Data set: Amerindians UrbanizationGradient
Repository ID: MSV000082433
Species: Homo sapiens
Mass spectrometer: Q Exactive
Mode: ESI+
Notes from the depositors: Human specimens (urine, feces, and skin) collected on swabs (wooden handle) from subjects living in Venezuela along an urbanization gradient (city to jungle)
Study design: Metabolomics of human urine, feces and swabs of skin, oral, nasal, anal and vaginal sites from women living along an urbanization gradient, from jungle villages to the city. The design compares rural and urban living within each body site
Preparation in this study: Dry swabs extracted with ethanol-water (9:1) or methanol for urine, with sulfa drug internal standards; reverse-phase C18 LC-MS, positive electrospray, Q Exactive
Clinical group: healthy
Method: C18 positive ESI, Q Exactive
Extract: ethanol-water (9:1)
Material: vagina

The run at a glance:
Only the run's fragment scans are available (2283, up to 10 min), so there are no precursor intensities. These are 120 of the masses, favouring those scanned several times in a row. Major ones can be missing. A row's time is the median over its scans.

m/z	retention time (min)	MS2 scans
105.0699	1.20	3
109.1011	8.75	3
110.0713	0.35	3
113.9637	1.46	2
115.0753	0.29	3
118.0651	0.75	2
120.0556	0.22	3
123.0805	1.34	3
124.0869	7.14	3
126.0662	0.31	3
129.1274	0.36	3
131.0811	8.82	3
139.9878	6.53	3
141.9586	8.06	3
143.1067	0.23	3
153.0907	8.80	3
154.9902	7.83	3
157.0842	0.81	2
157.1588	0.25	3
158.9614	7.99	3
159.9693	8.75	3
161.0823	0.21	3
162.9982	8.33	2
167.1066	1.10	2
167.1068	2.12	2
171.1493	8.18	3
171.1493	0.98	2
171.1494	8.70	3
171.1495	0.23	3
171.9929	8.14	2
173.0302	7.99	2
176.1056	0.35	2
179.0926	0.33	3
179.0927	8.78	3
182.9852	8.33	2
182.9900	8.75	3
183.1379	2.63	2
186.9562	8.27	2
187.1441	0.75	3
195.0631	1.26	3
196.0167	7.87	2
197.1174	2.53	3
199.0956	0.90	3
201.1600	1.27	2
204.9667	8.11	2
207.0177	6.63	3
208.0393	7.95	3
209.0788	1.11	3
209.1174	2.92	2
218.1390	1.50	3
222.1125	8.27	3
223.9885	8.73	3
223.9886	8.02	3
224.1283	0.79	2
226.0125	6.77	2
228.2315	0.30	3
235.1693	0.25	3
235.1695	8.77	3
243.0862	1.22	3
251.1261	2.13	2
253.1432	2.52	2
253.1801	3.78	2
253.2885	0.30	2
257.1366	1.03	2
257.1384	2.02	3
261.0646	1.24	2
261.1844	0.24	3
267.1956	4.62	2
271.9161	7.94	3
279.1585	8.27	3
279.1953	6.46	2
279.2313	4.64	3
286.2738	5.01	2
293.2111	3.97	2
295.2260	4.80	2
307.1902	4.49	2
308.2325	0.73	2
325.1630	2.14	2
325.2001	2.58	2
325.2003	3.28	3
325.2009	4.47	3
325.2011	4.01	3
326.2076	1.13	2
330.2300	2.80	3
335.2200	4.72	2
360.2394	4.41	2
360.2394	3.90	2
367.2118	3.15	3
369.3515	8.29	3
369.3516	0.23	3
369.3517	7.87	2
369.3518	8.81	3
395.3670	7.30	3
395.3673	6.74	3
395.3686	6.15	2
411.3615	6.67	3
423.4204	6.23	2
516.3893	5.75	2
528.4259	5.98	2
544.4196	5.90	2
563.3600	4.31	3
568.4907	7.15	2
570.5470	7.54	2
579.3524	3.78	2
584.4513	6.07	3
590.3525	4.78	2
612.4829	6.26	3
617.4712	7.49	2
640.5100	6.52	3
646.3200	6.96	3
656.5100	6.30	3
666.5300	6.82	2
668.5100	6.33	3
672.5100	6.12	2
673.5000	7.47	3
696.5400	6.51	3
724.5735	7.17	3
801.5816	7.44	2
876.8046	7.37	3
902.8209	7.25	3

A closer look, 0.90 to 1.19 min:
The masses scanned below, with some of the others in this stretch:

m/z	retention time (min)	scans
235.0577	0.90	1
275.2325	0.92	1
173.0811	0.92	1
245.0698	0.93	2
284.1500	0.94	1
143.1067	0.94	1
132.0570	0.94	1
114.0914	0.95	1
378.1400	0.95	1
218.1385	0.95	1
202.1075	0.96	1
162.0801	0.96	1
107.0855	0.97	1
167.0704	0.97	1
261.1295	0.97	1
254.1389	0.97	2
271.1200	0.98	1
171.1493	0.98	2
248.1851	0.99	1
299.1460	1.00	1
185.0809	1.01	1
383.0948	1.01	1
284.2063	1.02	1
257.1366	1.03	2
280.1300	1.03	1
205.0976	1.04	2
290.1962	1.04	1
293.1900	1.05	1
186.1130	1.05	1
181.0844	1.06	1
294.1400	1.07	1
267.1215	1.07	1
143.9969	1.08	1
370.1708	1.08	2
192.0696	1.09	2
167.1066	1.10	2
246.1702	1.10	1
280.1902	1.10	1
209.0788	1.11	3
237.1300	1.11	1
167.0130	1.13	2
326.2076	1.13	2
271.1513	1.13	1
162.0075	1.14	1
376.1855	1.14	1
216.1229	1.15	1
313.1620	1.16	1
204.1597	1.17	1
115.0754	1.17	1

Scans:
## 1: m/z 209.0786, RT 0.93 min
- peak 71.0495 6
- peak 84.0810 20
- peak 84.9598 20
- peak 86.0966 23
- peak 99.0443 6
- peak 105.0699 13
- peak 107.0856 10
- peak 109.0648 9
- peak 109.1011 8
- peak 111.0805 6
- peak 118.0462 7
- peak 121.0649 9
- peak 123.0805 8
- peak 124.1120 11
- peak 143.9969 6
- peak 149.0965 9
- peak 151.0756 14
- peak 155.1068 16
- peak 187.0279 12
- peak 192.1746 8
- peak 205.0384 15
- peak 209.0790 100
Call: By mass alone: 111.0805 C7H11O+, 109.1011 C8H13+, 109.0648 C7H9O+, 107.0856 C8H11+, 99.0443 C5H7O2+, 71.0495 C4H7O+. No formula scored well. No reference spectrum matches.

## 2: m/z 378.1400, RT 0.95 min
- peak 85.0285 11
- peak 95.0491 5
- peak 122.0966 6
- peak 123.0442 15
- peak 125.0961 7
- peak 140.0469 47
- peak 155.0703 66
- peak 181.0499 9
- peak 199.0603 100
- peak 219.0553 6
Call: Glucosyringic acid, COc1cc(C(=O)O)cc(OC)c1OC1OC(CO)C(O)C(O)C1O or a close isomer (C15H20O10, [M+NH4]+). Likely class: Tannins.
Annotated peaks: 199.0603: C9H11O5+; 181.0499: C9H9O4+; 155.0703: C8H11O3+; 140.0469: C7H8O3+•; 123.0442: C7H7O2+; 95.0491: C6H7O+; 85.0285: C4H5O2+
Chance of each structure for C15H20O10 [M+NH4]+: Glucosyringic acid, COc1cc(C(=O)O)cc(OC)c1OC1OC(CO)C(O)C(O)C1O: 0.40; Benzoic acid + 1O, 2MeO, O-Hex, COc1cc(C(=O)OC2OC(CO)C(O)C(O)C2O)cc(OC)c1O: 0.12; not listed: 0.48

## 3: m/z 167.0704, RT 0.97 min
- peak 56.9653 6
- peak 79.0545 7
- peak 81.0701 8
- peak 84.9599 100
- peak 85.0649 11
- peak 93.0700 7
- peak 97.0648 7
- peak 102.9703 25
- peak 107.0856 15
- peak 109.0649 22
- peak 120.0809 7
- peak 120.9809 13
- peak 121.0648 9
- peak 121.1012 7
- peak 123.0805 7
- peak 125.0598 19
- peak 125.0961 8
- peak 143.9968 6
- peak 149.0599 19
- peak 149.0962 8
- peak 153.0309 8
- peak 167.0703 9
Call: Ion C9H11O3+, likely [M+H]+ of C9H10O3; structure open. Much of the strong signal is not assigned to this ion.

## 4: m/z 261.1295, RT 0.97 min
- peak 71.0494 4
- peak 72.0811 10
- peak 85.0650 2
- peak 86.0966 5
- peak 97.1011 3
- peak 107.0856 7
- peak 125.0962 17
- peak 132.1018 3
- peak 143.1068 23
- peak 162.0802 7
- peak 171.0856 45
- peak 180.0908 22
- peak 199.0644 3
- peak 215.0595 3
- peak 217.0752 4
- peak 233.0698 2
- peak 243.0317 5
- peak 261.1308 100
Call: By mass alone: 107.0856 C8H11+, 97.1011 C7H13+, 71.0494 C4H7O+. No formula scored well. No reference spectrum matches.

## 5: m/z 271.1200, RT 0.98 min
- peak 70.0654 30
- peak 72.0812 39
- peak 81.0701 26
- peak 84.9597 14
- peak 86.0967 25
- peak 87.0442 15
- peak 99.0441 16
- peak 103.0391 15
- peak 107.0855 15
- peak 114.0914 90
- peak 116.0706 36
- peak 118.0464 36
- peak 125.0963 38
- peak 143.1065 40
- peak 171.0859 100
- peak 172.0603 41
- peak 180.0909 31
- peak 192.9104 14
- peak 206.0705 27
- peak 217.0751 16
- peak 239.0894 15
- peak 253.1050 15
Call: By mass alone: 116.0706 C5H10NO2+, 114.0914 C6H12NO+, 107.0855 C8H11+, 99.0441 C5H7O2+, 87.0442 C4H7O2+, 86.0967 C5H12N+, 81.0701 C6H9+, 72.0812 C4H10N+, 70.0654 C4H8N+. Commonly read as 86.0967 (leucine or isoleucine immonium), 70.0654 (proline immonium), though other structures fit. No formula scored well. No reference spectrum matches.

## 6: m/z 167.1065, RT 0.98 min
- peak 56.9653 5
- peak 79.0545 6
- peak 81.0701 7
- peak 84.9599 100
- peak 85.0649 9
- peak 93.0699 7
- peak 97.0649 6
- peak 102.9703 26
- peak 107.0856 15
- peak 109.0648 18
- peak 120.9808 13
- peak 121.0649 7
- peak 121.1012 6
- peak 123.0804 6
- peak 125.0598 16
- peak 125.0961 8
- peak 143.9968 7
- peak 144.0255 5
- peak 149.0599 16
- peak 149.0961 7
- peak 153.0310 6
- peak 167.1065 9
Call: Ion C10H15O2+, likely [M+H]+ of C10H14O2; structure open. Much of the strong signal is not assigned to this ion.

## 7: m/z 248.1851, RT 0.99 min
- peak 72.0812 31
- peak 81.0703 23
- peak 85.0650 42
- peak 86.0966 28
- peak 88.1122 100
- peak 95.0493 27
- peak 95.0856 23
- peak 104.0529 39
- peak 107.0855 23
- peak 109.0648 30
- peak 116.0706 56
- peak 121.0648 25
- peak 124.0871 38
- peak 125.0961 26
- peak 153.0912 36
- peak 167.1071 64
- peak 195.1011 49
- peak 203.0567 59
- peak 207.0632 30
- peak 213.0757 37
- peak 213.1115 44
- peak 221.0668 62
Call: Ion formula probably C12H26NO4+.
Annotated peaks: 167.1071: C10H15O2+; 153.0912: C9H13O2+; 121.0648: C8H9O+; 109.0648: C7H9O+; 107.0855: C8H11+; 95.0856: C7H11+; 95.0493: C6H7O+; 85.0650: C5H9O+; 81.0703: C6H9+

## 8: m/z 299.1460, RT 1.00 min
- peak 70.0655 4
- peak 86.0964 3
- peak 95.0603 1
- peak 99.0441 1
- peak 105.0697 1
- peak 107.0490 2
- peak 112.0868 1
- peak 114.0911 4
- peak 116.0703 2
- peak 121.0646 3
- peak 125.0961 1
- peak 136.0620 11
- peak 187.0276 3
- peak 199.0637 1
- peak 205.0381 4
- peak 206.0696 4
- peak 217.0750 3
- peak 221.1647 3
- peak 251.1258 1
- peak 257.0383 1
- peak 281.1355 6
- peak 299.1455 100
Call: Ion formula probably C11H19N6O4+.
Annotated peaks: 299.1455: precursor; 281.1355: C11H17N6O3+; 251.1258: C10H15N6O2+; 136.0620: C5H6N5+; 116.0703: C5H10NO2+; 114.0911: C6H12NO+; 112.0868: C5H10N3+; 107.0490: C7H7O+; 99.0441: C5H7O2+; 95.0603: C5H7N2+; 86.0964: C5H12N+; 70.0655: C4H8N+

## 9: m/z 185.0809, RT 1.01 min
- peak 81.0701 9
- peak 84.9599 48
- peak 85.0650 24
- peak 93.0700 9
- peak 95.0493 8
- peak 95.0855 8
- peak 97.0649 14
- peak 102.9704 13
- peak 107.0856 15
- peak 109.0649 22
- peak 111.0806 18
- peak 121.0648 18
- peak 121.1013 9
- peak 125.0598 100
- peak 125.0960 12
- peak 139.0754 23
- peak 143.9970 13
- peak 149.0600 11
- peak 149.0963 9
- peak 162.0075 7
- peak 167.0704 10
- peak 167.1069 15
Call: Ion C9H13O4+, likely [M+H]+ of C9H12O4; structure open.
Annotated peaks: 167.0704: C9H11O3+; 149.0600: C9H9O2+; 139.0754: C8H11O2+; 125.0598: C7H9O2+; 121.0648: C8H9O+; 111.0806: C7H11O+; 109.0649: C7H9O+; 107.0856: C8H11+; 97.0649: C6H9O+; 95.0855: C7H11+; 95.0493: C6H7O+; 93.0700: C7H9+; 85.0650: C5H9O+; 81.0701: C6H9+

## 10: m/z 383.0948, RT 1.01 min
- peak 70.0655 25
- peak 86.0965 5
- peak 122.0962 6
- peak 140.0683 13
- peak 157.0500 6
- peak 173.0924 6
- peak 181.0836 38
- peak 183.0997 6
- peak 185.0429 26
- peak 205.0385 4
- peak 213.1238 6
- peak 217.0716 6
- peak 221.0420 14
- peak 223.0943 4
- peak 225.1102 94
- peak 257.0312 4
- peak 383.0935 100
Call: Comes out with scan 2, and together they fit one molecule, C15H20O10, as [M+NH4]+ there and [M+Na]+ here. From this scan alone: Mass differences fit C6H10O5 to 221.0420. By mass alone: 173.0924 C7H13N2O3+, 122.0962 C8H12N+, 70.0655 C4H8N+. Commonly read as 70.0655 (proline immonium), though other structures fit. No formula scored well. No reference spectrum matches.

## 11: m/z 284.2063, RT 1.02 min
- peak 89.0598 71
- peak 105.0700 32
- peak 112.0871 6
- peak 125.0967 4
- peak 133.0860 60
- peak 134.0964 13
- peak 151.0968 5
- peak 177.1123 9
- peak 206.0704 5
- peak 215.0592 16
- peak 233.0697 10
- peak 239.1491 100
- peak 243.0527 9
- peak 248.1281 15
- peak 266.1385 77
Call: Ion C12H30NO6+, likely [M+NH4]+ of C12H26O6; structure open. A better scan would help confirm this.
Annotated peaks: 239.1491: C10H23O6+; 151.0968: C6H15O4+; 105.0700: C8H9+; 89.0598: C4H9O2+
Chance of each structure for C12H26O6 [M+NH4]+: 3,6,9,12,15-Pentaoxaheptadecan-1-ol, CCOCCOCCOCCOCCOCCO: 0.49; not listed: 0.51

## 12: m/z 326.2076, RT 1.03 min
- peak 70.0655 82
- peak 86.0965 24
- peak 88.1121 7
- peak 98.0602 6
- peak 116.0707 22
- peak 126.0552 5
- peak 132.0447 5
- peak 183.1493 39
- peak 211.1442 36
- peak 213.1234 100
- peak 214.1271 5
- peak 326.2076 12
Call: [M+H]+ of C16H27N3O4; a weak lead is Ile-Pro-Pro, CCC(C)C(N)C(=O)N1CCCC1C(=O)N1CCCC1C(=O)O or something close to it.
Annotated peaks: 326.2076: precursor; 213.1234: C10H17N2O3+; 211.1442: C11H19N2O2+; 183.1493: C10H19N2O+; 132.0447: C8H6NO+; 126.0552: C6H8NO2+; 116.0707: C5H10NO2+; 98.0602: C5H8NO+; 88.1121: C5H14N+; 86.0965: C5H12N+; 70.0655: C4H8N+

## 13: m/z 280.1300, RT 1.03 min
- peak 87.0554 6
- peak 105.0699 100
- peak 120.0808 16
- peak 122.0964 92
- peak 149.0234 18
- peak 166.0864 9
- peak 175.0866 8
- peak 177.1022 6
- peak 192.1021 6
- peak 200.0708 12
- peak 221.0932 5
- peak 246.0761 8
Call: [M+H]+ of C13H17N3O4; a weak lead is asparaginyl-phenylalanine, NC(=O)CC(N)C(=O)NC(Cc1ccccc1)C(=O)O or something close to it. A better scan would help confirm this.
Annotated peaks: 221.0932: C11H13N2O3+; 200.0708: C12H10NO2+; 192.1021: C11H14NO2+; 177.1022: C10H13N2O+; 175.0866: C10H11N2O+; 166.0864: C9H12NO2+; 149.0234: C8H5O3+; 122.0964: C8H12N+; 120.0808: C8H10N+; 105.0699: C8H9+; 87.0554: C3H7N2O+
Chance of each structure for C13H17N3O4 [M+H]+: asparaginyl-phenylalanine, NC(=O)CC(N)C(=O)NC(Cc1ccccc1)C(=O)O: 0.24; not listed: 0.76

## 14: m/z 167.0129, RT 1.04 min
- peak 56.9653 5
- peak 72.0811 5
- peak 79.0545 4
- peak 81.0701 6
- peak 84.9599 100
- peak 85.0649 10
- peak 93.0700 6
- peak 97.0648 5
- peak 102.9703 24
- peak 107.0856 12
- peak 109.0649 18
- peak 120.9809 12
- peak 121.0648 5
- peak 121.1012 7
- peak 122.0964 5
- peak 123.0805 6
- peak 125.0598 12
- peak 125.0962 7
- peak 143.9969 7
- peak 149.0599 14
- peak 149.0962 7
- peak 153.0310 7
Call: Likely calcium adduct ion: CaC5H7N2O2+.

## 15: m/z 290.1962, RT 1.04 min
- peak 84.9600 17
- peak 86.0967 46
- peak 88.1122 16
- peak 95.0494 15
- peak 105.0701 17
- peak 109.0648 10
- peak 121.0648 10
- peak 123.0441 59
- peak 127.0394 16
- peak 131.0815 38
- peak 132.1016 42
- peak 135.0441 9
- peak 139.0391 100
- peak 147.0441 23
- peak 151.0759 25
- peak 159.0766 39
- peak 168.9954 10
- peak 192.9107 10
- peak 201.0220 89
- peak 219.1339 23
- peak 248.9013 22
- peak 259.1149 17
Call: By mass alone: 88.1122 C5H14N+, 86.0967 C5H12N+. Commonly read as 86.0967 (leucine or isoleucine immonium), though other structures fit. No formula scored well. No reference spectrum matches.

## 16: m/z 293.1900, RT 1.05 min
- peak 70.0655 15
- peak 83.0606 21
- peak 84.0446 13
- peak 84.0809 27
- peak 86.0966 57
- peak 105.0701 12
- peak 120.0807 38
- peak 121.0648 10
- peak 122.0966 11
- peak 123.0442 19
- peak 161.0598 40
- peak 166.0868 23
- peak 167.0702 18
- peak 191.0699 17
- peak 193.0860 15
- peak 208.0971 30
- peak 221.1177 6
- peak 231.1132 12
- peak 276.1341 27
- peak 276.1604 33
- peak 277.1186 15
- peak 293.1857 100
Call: By mass alone: 105.0701 C8H9+, 86.0966 C5H12N+, 84.0809 C5H10N+, 84.0446 C4H6NO+, 83.0606 C4H7N2+, 70.0655 C4H8N+. Commonly read as 86.0966 (leucine or isoleucine immonium), 84.0809 (lysine or pipecolate immonium), 84.0446 (glutamate or glutamine fragment), though other structures fit. No formula scored well. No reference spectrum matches.

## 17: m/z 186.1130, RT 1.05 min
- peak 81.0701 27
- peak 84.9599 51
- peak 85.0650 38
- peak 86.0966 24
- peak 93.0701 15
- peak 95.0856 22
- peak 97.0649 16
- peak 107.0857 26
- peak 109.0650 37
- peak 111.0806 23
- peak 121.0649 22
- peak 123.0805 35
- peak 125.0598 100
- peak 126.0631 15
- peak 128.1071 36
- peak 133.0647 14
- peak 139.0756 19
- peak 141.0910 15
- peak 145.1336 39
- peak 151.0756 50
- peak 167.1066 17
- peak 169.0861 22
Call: Ion formula probably C9H16NO3+.
Annotated peaks: 169.0861: C9H13O3+; 151.0756: C9H11O2+; 141.0910: C8H13O2+; 139.0756: C8H11O2+; 133.0647: C9H9O+; 125.0598: C7H9O2+; 121.0649: C8H9O+; 111.0806: C7H11O+; 109.0650: C7H9O+; 107.0857: C8H11+; 97.0649: C6H9O+; 95.0856: C7H11+; 93.0701: C7H9+; 85.0650: C5H9O+; 81.0701: C6H9+

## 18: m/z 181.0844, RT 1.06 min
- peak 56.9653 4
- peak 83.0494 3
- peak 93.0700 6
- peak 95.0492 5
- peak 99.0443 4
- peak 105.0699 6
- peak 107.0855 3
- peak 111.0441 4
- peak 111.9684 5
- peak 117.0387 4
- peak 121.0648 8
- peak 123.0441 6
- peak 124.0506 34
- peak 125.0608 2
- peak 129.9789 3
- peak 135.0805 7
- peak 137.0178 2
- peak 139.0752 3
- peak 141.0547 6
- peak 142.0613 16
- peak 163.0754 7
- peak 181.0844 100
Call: Ion formula probably C8H14NaO3+. This spectrum alone may not be enough to confirm it.

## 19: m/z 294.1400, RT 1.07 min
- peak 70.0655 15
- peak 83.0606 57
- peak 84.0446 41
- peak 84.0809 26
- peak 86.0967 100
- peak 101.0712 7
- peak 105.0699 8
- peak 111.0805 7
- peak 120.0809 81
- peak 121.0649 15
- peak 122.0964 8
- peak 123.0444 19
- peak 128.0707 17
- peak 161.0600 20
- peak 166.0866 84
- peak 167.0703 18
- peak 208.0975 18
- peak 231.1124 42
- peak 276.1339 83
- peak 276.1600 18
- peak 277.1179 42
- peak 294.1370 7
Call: By mass alone: 101.0712 C4H9N2O+, 86.0967 C5H12N+, 84.0809 C5H10N+, 84.0446 C4H6NO+, 83.0606 C4H7N2+, 70.0655 C4H8N+. Commonly read as 86.0967 (leucine or isoleucine immonium), 84.0809 (lysine or pipecolate immonium), 84.0446 (glutamate or glutamine fragment), though other structures fit. No formula scored well. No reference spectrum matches.

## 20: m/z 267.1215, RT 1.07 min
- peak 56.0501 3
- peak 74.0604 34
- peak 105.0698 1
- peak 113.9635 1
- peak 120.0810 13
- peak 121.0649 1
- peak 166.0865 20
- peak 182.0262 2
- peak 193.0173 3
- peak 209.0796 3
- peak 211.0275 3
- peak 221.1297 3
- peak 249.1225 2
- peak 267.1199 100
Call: By mass alone: 120.0810 C8H10N+, 74.0604 C3H8NO+, 56.0501 C3H6N+. Commonly read as 120.0810 (phenylalanine immonium), though other structures fit. No formula scored well. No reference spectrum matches.

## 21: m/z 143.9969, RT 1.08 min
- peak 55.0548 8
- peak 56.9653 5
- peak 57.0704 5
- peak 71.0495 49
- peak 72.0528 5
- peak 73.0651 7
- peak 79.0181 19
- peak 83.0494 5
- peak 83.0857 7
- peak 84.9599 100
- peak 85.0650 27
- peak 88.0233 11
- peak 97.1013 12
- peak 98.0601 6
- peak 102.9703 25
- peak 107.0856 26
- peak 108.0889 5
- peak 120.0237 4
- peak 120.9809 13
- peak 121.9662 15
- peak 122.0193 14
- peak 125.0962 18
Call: Likely calcium adduct ion: CaC3H6NO3+.

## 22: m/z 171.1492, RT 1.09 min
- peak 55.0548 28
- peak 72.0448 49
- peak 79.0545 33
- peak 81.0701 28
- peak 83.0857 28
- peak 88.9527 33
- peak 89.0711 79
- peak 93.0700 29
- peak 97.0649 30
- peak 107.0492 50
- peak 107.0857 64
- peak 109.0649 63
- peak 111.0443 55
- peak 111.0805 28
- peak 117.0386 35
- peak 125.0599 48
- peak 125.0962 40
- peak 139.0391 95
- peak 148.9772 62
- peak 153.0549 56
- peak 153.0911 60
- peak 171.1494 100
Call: Ion formula probably C9H19N2O+. A better scan would help confirm this. Much of the strong signal is not assigned to this ion.

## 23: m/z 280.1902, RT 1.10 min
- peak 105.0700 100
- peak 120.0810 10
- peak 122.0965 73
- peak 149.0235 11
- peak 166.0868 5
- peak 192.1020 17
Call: Ion formula probably C16H26NO3+.
Annotated peaks: 192.1020: C11H14NO2+; 166.0868: C9H12NO2+; 149.0235: C8H5O3+; 122.0965: C8H12N+; 120.0810: C8H10N+; 105.0700: C8H9+

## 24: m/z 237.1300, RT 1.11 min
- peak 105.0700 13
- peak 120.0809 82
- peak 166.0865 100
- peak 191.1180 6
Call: By mass alone: 105.0700 C8H9+. No formula scored well. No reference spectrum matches.

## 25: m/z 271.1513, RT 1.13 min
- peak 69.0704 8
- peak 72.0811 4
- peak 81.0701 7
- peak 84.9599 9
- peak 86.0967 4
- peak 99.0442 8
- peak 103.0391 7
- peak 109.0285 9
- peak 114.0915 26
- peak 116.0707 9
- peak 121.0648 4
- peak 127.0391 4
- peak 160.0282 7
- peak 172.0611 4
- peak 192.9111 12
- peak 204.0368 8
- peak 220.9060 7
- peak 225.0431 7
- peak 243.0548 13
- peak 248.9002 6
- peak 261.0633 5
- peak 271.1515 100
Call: By mass alone: 114.0915 C6H12NO+, 103.0391 C4H7O3+, 86.0967 C5H12N+, 81.0701 C6H9+, 72.0811 C4H10N+, 69.0704 C5H9+. No formula scored well. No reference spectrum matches.

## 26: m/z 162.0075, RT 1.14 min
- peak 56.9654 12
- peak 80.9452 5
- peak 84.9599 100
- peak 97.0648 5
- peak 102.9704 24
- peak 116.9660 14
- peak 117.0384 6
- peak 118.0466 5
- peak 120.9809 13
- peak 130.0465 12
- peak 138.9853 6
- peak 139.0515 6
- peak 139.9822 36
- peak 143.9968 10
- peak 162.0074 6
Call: Likely metal adduct ion.

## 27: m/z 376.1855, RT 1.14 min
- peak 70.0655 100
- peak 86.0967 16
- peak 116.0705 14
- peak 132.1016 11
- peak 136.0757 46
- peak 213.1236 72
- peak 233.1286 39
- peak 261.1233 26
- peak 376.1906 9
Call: Likely Tyr-Pro-Pro, NC(Cc1ccc(O)cc1)C(=O)N1CCCC1C(=O)N1CCCC1C(=O)O or a close isomer (C19H25N3O5, [M+H]+).
Annotated peaks: 376.1906: precursor; 261.1233: C14H17N2O3+; 233.1286: C13H17N2O2+; 213.1236: C10H17N2O3+; 136.0757: C8H10NO+; 132.1016: C6H14NO2+; 116.0705: C5H10NO2+; 86.0967: C5H12N+; 70.0655: C4H8N+

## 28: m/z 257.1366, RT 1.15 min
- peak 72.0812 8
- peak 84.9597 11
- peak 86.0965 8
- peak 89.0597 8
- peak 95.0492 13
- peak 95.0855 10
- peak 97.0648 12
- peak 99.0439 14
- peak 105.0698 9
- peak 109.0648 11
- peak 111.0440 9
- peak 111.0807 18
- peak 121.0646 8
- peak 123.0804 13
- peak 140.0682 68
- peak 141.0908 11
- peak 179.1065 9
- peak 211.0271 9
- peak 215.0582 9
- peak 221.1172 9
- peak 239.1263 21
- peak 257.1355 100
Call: Mass differences fit H2O to 239.1263. By mass alone: 111.0807 C7H11O+, 105.0698 C8H9+, 97.0648 C6H9O+, 95.0855 C7H11+, 95.0492 C6H7O+, 89.0597 C4H9O2+, 86.0965 C5H12N+, 72.0812 C4H10N+. No formula scored well. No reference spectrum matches.

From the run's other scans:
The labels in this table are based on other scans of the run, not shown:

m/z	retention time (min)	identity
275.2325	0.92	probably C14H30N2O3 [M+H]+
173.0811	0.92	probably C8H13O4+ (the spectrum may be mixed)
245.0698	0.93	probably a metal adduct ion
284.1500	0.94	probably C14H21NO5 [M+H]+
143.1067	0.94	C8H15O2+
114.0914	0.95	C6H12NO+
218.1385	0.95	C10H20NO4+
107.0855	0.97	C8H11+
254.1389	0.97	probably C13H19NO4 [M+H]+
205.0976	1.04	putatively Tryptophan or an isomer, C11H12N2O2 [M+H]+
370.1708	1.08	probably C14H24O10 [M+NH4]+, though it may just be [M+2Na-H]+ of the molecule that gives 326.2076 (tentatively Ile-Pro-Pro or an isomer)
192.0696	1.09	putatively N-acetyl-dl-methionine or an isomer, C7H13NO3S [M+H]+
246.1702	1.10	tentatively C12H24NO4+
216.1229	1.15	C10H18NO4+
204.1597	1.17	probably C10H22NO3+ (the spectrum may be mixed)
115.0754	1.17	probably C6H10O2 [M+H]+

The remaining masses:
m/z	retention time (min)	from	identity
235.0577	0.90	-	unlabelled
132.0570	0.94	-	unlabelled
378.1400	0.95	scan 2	Glucosyringic acid or an isomer, C15H20O10 [M+NH4]+
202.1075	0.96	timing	probably [M+NH4]+ of the molecule that gives 185.0809 (C9H12O4)
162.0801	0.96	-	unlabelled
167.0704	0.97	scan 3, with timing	probably [M+H-H2O]+ of the molecule that gives 185.0809 (C9H12O4)
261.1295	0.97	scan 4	unlabelled
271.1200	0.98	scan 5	unlabelled
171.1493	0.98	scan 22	tentatively C9H19N2O+ (the spectrum may be mixed)
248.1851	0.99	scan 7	tentatively C12H26NO4+
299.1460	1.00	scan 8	tentatively C11H19N6O4+
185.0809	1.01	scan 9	probably C9H12O4 [M+H]+
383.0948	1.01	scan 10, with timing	probably [M+Na]+ of the molecule that gives 378.1400 (Glucosyringic acid or an isomer)
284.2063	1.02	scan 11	probably C12H26O6 [M+NH4]+
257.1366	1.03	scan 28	unlabelled
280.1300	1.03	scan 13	tentatively asparaginyl-phenylalanine or an isomer, C13H17N3O4 [M+H]+
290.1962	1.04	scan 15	unlabelled
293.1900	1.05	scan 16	unlabelled
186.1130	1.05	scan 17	tentatively C9H16NO3+
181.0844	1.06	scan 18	tentatively C8H14NaO3+
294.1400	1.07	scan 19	unlabelled
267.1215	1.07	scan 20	unlabelled
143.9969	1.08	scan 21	probably a calcium adduct ion
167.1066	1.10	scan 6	probably C10H14O2 [M+H]+ (the spectrum may be mixed)
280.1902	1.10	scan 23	tentatively C16H26NO3+
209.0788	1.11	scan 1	unlabelled
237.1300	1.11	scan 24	unlabelled
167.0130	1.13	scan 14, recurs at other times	probably a calcium adduct ion (perhaps background, or a peak's tail)
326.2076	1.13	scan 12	tentatively Ile-Pro-Pro or an isomer, C16H27N3O4 [M+H]+
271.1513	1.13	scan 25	unlabelled
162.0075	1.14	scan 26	probably a metal adduct ion
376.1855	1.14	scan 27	likely Tyr-Pro-Pro or an isomer, C19H25N3O5 [M+H]+
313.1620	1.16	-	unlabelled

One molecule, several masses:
- At 0.95 min, 2 masses probably come from one molecule, Glucosyringic acid or an isomer (C15H20O10): 378.1400 [M+NH4]+ and 383.0948 [M+Na]+.
- At 1.01 min, 3 masses probably come from one molecule, C9H12O4: 185.0809 [M+H]+, 202.1075 [M+NH4]+ and 167.0704 [M+H-H2O]+.